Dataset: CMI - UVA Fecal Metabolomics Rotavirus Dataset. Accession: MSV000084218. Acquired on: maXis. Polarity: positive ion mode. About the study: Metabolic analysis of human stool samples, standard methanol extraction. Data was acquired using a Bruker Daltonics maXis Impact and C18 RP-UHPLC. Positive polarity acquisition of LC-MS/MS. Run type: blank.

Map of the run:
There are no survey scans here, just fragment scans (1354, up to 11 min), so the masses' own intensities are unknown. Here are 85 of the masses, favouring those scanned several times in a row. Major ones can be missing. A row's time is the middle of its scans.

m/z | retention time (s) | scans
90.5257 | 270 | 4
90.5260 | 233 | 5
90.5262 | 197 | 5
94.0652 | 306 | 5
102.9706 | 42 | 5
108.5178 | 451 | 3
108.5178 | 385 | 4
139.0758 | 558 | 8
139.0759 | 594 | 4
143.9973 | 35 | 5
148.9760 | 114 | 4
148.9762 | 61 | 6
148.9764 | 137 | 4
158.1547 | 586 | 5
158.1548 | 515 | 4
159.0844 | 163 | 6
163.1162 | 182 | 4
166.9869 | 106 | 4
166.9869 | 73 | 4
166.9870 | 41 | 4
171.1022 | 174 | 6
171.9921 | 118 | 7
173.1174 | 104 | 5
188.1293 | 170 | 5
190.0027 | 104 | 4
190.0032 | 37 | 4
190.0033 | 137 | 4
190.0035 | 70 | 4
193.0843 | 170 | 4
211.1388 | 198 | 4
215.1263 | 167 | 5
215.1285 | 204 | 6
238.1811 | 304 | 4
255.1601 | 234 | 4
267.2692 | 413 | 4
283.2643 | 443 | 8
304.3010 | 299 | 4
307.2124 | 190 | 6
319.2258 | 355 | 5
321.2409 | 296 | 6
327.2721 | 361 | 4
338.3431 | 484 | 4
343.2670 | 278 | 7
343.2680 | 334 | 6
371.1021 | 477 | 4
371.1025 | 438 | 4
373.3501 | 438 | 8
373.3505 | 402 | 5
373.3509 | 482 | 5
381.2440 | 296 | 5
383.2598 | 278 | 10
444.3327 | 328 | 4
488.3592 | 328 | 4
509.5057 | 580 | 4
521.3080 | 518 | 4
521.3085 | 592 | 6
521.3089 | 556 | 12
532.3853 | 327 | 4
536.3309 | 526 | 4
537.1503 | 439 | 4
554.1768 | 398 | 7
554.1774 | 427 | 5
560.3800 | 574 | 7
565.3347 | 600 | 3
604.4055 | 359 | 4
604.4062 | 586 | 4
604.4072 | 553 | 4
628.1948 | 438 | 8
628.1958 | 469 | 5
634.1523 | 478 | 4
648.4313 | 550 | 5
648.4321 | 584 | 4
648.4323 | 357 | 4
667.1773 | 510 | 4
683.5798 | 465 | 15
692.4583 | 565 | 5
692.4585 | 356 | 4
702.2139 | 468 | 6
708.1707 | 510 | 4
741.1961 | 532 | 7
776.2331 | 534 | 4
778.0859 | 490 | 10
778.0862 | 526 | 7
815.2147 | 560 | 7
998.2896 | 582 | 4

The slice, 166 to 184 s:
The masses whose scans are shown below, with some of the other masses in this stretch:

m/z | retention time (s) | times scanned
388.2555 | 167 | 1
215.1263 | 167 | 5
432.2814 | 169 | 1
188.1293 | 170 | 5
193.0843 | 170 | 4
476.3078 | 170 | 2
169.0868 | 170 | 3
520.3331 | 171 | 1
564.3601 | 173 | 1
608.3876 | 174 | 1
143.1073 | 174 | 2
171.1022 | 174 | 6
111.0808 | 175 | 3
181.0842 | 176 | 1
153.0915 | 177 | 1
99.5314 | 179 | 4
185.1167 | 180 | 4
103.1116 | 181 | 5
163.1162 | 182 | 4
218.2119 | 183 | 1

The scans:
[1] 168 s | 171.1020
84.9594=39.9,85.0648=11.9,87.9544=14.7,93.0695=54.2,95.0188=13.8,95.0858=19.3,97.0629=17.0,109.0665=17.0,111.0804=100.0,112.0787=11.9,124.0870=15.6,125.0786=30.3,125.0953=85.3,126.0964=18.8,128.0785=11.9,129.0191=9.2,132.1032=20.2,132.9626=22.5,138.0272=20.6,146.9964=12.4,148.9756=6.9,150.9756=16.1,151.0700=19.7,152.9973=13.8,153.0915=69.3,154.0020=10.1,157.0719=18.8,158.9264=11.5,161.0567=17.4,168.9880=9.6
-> C9H15O3+; most likely C9H14O3 as [M+H]+. No structure assigned.

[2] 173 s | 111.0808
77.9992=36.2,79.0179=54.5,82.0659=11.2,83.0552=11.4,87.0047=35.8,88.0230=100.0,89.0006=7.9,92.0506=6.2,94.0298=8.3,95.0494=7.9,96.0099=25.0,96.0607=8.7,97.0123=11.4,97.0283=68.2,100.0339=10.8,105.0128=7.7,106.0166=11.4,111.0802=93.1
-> Tentative composition C7H11O+. May be an in-source fragment. Some main peaks are unassigned, so the spectrum may be mixed.

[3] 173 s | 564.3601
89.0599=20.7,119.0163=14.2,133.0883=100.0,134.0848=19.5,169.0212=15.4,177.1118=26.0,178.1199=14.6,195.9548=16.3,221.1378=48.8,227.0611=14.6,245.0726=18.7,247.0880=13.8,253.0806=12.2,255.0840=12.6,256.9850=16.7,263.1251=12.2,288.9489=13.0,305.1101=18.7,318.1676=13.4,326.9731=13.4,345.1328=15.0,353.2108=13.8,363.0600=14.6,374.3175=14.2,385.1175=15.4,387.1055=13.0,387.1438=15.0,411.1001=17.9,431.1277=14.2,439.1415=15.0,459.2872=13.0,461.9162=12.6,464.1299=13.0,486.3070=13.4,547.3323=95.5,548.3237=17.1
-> Tentative composition C24H54NO13+.

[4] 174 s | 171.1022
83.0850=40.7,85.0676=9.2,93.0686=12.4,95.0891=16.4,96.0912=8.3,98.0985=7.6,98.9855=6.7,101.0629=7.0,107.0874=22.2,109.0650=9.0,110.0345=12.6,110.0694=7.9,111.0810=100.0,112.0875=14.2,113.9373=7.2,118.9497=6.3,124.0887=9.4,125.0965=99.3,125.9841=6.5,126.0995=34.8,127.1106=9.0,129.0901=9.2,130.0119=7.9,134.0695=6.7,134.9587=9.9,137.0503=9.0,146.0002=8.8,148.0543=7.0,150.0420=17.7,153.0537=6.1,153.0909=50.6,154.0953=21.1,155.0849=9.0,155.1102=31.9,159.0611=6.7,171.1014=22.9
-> C9H15O3+; most likely C9H14O3 as [M+H]+. No structure assigned.
Fragment ions:
- 171.1014 C9H15O3+ precursor
- 153.0909 C9H13O2+ (loss of H2O)
- 125.0965 C8H13O+ (loss of CH2O2)
- 111.0810 C7H11O+ (loss of C2H4O2)
- 109.0650 C7H9O+ (loss of C2H6O2)
- 83.0850 C6H11+ (loss of C3H4O3)

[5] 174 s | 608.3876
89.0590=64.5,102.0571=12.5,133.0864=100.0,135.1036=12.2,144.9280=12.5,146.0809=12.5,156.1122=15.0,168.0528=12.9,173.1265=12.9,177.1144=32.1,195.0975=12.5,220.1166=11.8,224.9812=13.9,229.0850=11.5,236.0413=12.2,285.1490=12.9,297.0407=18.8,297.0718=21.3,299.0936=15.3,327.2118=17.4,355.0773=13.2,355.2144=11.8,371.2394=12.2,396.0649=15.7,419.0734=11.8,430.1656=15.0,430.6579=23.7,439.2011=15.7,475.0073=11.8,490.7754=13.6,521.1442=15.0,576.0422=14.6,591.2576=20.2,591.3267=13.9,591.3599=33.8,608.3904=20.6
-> Tentative composition C26H58NO14+.

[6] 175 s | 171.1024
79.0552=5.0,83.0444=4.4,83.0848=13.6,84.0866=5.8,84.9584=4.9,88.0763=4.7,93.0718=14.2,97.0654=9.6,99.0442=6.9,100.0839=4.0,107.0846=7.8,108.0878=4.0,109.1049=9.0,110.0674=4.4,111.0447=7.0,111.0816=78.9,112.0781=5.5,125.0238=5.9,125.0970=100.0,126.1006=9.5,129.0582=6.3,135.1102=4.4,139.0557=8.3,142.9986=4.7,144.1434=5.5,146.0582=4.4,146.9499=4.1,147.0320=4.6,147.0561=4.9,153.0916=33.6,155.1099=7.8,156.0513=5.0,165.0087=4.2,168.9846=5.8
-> C9H15O3+; most likely C9H14O3 as [M+H]+. No structure assigned.
Fragment ions:
- 153.0916 C9H13O2+ (loss of H2O)
- 125.0970 C8H13O+ (loss of CH2O2)
- 111.0816 C7H11O+ (loss of C2H4O2)
- 111.0447 C6H7O2+ (loss of C3H8O)
- 99.0442 C5H7O2+ (loss of C4H8O)
- 97.0654 C6H9O+ (loss of C3H6O2)
- 83.0848 C6H11+ (loss of C3H4O3)
- 79.0552 C6H7+ (loss of C3H8O3)

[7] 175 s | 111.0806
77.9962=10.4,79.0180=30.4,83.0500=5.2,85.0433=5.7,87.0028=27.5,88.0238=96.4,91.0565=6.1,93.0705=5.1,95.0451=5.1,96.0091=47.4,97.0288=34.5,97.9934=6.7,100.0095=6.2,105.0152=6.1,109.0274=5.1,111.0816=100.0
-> Tentative composition C7H11O+. May be an in-source fragment. Some main peaks are unassigned, so the spectrum may be mixed.

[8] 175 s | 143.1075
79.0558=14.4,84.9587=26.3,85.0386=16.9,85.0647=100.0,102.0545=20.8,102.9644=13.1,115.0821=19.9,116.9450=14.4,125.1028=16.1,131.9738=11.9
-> Tentative composition C8H15O2+.

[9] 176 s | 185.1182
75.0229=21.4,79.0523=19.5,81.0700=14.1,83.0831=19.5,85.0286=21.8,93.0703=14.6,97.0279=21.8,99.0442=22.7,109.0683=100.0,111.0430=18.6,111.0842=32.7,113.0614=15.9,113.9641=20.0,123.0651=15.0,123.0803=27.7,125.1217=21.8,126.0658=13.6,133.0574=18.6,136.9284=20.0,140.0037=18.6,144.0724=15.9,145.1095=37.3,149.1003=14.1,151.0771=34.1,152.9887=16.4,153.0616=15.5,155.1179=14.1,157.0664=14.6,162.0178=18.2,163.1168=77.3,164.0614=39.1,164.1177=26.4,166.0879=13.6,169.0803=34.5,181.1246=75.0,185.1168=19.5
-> Tentative composition C10H17O3+. Some main peaks are unassigned, so the spectrum may be mixed.

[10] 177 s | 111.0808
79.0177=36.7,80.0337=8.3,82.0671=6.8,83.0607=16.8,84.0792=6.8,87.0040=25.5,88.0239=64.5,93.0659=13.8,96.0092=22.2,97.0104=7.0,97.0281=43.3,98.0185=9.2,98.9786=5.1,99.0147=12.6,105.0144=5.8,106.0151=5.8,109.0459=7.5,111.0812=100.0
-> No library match. No confident formula. Small ions: 83.0607 C4H7N2+.

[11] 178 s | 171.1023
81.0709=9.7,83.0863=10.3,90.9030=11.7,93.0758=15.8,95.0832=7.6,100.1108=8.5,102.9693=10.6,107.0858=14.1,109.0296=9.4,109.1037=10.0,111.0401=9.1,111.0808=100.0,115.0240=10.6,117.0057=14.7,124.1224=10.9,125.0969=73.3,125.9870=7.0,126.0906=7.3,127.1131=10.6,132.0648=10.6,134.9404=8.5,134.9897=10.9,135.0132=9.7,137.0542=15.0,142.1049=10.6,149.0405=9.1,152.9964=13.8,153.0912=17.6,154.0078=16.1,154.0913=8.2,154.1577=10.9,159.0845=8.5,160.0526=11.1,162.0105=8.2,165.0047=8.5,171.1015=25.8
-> C9H15O3+; most likely C9H14O3 as [M+H]+. No structure assigned.
Fragment ions:
- 171.1015 C9H15O3+ precursor
- 153.0912 C9H13O2+ (loss of H2O)
- 125.0969 C8H13O+ (loss of CH2O2)
- 111.0808 C7H11O+ (loss of C2H4O2)
- 109.0296 C6H5O2+
- 107.0858 C8H11+ (loss of CH2O2 + H2O)
- 83.0863 C6H11+ (loss of C3H4O3)
- 81.0709 C6H9+ (loss of C3H6O3)

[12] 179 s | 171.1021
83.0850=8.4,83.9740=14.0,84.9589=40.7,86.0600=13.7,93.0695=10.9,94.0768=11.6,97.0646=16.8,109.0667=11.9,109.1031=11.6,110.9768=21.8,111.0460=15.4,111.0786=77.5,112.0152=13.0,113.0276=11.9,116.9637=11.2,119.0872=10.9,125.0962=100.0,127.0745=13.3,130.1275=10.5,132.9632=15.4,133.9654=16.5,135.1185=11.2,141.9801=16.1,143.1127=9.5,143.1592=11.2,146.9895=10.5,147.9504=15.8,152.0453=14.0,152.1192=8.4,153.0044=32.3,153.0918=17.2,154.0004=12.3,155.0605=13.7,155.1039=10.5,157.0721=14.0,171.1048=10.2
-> Composition C9H15O3+; not identified further. Some main peaks are unassigned, so the spectrum may be mixed.

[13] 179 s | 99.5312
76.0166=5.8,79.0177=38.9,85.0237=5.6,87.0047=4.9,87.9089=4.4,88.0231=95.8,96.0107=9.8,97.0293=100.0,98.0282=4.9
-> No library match. No confident formula.

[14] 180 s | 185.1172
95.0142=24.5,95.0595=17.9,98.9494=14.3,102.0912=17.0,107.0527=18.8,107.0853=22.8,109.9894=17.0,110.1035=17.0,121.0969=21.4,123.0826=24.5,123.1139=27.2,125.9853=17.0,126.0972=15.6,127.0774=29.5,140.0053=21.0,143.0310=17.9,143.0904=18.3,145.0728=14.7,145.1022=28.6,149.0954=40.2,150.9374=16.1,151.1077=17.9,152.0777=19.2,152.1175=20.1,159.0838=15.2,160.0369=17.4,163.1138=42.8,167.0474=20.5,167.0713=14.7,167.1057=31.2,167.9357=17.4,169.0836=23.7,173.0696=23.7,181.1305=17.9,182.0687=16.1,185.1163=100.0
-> Composition C10H17O3+; not identified further. A better scan would help confirm this. Some main peaks are unassigned, so the spectrum may be mixed.

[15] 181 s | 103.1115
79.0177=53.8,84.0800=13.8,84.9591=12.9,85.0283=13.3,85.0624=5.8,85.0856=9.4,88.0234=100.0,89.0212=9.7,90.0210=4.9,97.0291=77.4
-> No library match. No confident formula.

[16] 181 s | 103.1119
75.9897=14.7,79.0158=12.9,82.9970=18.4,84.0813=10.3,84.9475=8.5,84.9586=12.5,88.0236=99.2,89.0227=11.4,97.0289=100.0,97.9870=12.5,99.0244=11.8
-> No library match. No confident formula.

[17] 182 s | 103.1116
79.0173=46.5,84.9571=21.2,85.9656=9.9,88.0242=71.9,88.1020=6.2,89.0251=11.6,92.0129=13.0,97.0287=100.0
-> Tentative composition C6H15O+. The call may need more than this one scan. Some main peaks are unassigned, so the spectrum may be mixed.

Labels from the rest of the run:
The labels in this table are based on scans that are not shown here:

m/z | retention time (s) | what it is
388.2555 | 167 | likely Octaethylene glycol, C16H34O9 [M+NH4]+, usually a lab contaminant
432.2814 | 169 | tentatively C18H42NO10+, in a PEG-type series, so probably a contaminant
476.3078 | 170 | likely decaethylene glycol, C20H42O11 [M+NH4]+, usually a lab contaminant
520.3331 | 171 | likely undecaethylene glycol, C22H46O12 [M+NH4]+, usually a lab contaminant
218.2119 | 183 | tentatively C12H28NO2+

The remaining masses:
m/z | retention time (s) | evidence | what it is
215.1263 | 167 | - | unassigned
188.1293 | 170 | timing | probably [M+NH4]+ of the molecule that gives 171.1022 (C9H14O3)
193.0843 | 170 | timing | probably [M+Na]+ of the molecule that gives 171.1022 (C9H14O3)
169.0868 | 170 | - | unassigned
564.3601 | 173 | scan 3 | tentatively C24H54NO13+, in a PEG-type series, so probably a contaminant
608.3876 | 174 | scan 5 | tentatively C26H58NO14+, in a PEG-type series, so probably a contaminant
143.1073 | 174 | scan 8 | tentatively C8H15O2+
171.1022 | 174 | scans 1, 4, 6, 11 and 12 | probably C9H14O3 [M+H]+
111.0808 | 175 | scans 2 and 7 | tentatively C7H11O+ (the spectrum may be mixed)
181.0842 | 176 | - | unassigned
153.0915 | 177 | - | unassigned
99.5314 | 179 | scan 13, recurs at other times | unassigned (perhaps background, or a peak's tail)
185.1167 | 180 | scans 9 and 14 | tentatively C10H17O3+ (the spectrum may be mixed)
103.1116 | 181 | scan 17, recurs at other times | tentatively C6H15O+ (the spectrum may be mixed) (perhaps background, or a peak's tail)
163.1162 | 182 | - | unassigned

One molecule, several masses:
- At 174 s, 3 masses probably come from one molecule, C9H14O3: 171.1022 [M+H]+, 193.0843 [M+Na]+ and 188.1293 [M+NH4]+.